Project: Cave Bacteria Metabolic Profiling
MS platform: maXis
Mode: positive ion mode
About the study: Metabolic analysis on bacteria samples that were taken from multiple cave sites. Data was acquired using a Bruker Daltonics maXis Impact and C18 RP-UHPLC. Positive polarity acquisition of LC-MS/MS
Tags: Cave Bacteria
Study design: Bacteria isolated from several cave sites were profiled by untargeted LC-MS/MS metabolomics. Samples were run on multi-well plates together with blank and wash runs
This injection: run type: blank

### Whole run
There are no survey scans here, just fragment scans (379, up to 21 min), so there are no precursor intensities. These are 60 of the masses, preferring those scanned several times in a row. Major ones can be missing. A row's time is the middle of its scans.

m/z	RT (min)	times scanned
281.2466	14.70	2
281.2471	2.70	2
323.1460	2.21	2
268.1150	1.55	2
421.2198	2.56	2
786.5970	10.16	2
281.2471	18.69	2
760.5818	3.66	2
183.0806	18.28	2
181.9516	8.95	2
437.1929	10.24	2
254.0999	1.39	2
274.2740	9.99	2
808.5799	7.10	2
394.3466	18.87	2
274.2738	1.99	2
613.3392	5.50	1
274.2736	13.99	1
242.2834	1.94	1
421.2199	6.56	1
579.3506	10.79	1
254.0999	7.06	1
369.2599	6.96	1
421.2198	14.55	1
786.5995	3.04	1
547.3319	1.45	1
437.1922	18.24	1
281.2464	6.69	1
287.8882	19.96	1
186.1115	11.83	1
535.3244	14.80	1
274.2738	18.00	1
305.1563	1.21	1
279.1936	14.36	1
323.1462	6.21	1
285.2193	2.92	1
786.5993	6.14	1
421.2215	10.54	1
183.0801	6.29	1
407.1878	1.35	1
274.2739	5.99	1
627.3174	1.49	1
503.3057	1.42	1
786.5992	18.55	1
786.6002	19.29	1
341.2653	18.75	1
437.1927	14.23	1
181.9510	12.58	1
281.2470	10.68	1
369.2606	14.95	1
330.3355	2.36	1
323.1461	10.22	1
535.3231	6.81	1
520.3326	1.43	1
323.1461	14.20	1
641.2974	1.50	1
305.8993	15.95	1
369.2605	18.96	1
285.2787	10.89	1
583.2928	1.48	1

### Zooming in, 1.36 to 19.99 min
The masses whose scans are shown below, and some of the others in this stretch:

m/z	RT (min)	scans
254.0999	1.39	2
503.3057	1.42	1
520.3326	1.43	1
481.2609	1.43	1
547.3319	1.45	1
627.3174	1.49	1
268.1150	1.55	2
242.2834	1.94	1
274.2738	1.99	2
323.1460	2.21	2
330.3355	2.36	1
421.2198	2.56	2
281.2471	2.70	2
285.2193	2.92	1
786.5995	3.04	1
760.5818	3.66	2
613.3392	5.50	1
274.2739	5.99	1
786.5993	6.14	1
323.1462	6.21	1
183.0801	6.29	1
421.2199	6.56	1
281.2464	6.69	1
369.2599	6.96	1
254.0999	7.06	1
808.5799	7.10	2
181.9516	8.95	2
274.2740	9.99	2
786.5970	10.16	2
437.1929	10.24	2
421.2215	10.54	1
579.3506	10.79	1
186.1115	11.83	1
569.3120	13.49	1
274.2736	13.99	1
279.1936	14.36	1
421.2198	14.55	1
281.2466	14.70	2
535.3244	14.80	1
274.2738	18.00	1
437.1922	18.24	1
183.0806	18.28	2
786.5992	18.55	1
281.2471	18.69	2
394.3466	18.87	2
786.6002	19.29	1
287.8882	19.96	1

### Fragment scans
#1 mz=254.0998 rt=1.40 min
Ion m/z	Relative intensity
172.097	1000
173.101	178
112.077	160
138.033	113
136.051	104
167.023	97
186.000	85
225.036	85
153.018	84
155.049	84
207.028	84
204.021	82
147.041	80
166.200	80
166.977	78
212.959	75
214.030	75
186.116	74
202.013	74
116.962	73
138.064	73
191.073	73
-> Candidate ion formulas, none certain: C12H16NO5+ 0.09. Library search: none.

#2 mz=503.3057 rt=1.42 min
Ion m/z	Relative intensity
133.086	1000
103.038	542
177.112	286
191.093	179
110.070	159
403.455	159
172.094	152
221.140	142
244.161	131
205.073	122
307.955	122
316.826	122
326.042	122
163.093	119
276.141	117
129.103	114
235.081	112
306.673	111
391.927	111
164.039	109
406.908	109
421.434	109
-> By mass alone: 103.038 C4H7O3+. No confident formula. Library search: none.

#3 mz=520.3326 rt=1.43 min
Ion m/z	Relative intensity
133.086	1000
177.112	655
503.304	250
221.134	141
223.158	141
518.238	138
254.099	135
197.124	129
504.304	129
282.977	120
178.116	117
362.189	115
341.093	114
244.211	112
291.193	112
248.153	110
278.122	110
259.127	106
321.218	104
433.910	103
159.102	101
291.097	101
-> Tentatively undecaethylene glycol, OCCOCCOCCOCCOCCOCCOCCOCCOCCOCCOCCO or a related isomer (C22H46O12, [M+NH4]+). Confidence 0.61.
Annotated peaks: 133.086: C6H13O3+; 159.102: C8H15O3+; 177.112: C8H17O4+; 221.134: C17H17+; 278.122: C11H20NO7+; 503.304: C22H47O12+ (NH3 lost); 504.304: C21H46NO12+ (CH4 lost)
Possible structures for C22H46O12 [M+NH4]+ (probability): undecaethylene glycol, OCCOCCOCCOCCOCCOCCOCCOCCOCCOCCOCCO 43%; none of these 57%

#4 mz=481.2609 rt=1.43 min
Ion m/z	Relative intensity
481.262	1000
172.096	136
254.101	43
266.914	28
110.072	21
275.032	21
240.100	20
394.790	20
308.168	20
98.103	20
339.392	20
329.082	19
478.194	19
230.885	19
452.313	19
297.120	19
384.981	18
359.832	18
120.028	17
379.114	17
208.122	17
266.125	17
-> Tentative composition C20H42NaO11+. Another ion of the same compound would help confirm this.

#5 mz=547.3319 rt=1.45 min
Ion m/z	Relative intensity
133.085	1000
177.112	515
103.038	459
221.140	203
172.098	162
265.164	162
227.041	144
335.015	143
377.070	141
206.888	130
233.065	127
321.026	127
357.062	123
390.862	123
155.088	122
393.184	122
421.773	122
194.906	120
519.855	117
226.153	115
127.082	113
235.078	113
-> Likely dodecaethylene glycol, OCCOCCOCCOCCOCCOCCOCCOCCOCCOCCOCCOCCO (C24H50O13, [M+H]+). Much of the strong signal is not assigned to this ion.

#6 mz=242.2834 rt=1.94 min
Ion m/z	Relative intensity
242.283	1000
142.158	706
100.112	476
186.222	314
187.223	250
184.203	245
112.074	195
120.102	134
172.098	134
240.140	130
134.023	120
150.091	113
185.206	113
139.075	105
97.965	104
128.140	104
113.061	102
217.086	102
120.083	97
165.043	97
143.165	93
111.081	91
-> Tentatively Tetrabutylammonium, CCCC[N+](CCCC)(CCCC)CCCC (C16H36N, [M]+).

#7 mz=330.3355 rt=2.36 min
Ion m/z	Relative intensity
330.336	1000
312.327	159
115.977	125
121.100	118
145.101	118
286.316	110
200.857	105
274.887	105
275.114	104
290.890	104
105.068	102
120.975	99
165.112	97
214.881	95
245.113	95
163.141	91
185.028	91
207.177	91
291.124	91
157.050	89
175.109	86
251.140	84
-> Tentative composition C20H44NO2+. This scan alone may not settle the call.

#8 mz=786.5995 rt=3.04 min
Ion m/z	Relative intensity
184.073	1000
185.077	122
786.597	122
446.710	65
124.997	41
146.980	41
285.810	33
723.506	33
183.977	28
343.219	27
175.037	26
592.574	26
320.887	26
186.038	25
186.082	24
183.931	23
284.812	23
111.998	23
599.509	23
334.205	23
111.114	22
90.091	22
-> The ion is C44H85NO8P+. Confidence 0.99.
Annotated peaks: 184.073: C5H15NO4P+; 786.597: precursor

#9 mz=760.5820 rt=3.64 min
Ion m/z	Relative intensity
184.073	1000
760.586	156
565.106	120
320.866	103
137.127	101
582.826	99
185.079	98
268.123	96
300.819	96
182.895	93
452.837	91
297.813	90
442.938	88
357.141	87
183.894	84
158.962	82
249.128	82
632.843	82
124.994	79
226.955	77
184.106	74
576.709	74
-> PC 34:1, C42H82NO8P, [M+H]+; phosphatidylcholine by its class-specific fragments.
Annotated peaks: 184.073: C5H15NO4P+; 249.128: C18H17O+; 760.586: precursor

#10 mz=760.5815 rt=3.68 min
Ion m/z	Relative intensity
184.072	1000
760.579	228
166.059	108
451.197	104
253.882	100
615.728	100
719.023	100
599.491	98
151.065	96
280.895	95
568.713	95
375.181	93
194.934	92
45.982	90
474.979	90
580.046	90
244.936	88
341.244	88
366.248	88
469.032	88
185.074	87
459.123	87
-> Fragments are those of a phosphatidylcholine. Mass fits PC 34:1, C42H82NO8P, as [M+H]+. Only the total of carbons and double bonds is known.
Annotated peaks: 184.072: C5H15NO4P+; 194.934: C3O8P+; 760.579: precursor

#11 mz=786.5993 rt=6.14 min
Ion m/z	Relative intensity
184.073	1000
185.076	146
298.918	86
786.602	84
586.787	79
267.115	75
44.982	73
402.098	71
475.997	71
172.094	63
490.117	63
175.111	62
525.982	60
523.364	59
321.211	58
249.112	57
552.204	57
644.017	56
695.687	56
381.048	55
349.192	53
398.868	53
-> Level 3: PC 36:2 | C44H84NO8P | [M+H]+.
Annotated peaks: 175.111: C12H15O+; 184.073: C5H15NO4P+; 249.112: C14H17O4+; 786.602: precursor

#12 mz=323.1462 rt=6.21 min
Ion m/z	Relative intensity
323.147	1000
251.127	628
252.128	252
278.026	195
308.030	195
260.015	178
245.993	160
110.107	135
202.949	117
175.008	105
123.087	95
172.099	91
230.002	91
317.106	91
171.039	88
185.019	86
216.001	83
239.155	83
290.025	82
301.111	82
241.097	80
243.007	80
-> No confident formula. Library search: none.

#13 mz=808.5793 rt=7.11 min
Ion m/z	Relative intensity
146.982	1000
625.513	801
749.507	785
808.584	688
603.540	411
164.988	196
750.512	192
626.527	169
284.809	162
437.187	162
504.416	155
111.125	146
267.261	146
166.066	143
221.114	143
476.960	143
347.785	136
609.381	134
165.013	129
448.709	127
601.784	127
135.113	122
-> A weak lead: PC 36:2, C44H84NO8P, [M+Na]+. Confidence 0.64.
Annotated peaks: 146.982: C2H5NaO4P+; 166.066: C12H8N+; 221.114: C11H18NaO3+; 504.416: C28H59NO4P+; 603.540: C39H71O4+; 749.507: C41H75NaO8P+ (C3H9N lost); 808.584: precursor

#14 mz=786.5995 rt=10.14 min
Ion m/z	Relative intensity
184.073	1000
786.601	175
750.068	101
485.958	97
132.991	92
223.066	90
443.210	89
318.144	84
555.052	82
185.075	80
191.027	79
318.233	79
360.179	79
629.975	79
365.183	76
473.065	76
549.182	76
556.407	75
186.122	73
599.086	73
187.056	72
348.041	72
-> phosphatidylcholine; PC 36:2; C44H84NO8P; [M+H]+.
Annotated peaks: 184.073: C5H15NO4P+; 556.407: C31H59NO5P+; 786.601: precursor

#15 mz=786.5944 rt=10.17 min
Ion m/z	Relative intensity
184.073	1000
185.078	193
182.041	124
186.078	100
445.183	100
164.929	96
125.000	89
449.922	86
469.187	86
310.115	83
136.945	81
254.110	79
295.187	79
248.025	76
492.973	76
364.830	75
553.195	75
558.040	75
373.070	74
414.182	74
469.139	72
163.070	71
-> Tentative composition C44H85NO8P+. Confidence 0.74.
Annotated peaks: 125.000: C2H6O4P+; 184.073: C5H15NO4P+; 295.187: C17H27O4+

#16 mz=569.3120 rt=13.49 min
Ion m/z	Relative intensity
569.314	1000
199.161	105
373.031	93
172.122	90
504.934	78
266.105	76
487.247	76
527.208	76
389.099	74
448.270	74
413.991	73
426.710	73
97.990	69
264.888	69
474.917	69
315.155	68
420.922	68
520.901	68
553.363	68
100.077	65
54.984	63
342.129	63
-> Tentative composition C24H50NaO13+. Another ion of the same compound would help confirm this.

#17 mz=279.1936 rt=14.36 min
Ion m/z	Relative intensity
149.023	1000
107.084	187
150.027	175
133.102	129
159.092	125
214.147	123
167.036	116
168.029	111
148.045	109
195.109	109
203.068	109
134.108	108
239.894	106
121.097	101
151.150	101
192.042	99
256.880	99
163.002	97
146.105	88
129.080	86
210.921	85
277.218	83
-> By mass alone: 151.150 C11H19+. Candidate ion formulas, none certain: C17H27O3+ 0.22. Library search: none.

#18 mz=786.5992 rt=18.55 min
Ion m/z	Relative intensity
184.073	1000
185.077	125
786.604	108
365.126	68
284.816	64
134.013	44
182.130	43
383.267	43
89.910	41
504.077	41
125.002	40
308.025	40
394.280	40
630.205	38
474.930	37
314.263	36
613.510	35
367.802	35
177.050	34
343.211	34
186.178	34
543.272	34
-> Fragments are those of a phosphatidylcholine. Mass fits PC 36:2, C44H84NO8P, as [M+H]+.
Annotated peaks: 184.073: C5H15NO4P+; 786.604: precursor

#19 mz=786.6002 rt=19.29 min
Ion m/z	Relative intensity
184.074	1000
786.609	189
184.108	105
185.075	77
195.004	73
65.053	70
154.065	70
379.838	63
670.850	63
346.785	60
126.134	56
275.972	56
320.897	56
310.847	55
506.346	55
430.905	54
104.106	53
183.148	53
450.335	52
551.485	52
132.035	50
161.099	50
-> Fragments are those of a phosphatidylcholine. Mass fits PC 36:2, C44H84NO8P, as [M+H]+.
Annotated peaks: 104.106: C5H14NO+; 184.074: C5H15NO4P+; 184.108: C6H19NO3P+; 195.004: C5H8O6P+; 450.335: C23H49NO5P+; 551.485: C31H68O5P+; 786.609: precursor

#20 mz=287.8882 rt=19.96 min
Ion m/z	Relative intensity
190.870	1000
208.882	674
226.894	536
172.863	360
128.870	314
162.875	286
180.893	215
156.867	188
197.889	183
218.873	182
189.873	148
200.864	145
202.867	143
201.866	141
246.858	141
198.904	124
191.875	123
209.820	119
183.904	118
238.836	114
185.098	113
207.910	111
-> No confident formula. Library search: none.

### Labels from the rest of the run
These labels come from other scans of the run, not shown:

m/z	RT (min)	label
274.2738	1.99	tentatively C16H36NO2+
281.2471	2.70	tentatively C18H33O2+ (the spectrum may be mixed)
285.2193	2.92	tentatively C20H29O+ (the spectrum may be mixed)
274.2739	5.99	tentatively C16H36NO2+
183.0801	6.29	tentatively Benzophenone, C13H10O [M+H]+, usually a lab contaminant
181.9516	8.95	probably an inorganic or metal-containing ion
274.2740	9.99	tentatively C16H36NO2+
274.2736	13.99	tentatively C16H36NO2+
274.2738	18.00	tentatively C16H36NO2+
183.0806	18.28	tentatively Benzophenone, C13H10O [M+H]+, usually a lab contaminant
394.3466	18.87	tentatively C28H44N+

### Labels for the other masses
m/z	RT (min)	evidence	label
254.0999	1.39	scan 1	no label
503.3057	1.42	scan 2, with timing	probably [M+H]+ of the molecule that gives 520.3326 (tentatively undecaethylene glycol or an isomer), usually a lab contaminant
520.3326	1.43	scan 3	tentatively undecaethylene glycol or an isomer, C22H46O12 [M+NH4]+, usually a lab contaminant
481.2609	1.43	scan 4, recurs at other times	tentatively C20H42NaO11+ (perhaps background, or a peak's tail)
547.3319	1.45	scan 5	likely dodecaethylene glycol, C24H50O13 [M+H]+ (the spectrum may be mixed), usually a lab contaminant
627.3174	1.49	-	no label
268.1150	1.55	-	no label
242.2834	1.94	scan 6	tentatively Tetrabutylammonium, C16H36N [M]+, usually a lab contaminant
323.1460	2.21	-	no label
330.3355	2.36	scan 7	tentatively C20H44NO2+
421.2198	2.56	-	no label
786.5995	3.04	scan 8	C44H85NO8P+
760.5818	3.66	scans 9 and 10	PC 34:1, C42H82NO8P [M+H]+
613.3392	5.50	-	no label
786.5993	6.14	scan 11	PC 36:2, C44H84NO8P [M+H]+
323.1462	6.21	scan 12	no label
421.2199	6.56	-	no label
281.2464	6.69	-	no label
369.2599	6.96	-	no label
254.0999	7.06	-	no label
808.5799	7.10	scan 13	tentatively PC 36:2, C44H84NO8P [M+Na]+
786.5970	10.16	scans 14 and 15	PC 36:2, C44H84NO8P [M+H]+
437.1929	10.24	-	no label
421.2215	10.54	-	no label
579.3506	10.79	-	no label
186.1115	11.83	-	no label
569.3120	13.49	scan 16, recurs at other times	tentatively C24H50NaO13+ (perhaps background, or a peak's tail)
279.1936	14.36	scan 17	no label
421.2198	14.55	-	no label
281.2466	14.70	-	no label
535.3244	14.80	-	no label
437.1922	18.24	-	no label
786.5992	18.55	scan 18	PC 36:2, C44H84NO8P [M+H]+
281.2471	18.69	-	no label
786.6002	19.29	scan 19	PC 36:2, C44H84NO8P [M+H]+
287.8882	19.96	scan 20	no label

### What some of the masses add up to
- At 1.43 min, 2 masses probably come from one molecule, tentatively undecaethylene glycol or an isomer (C22H46O12), usually a lab contaminant: 520.3326 [M+NH4]+ and 503.3057 [M+H]+.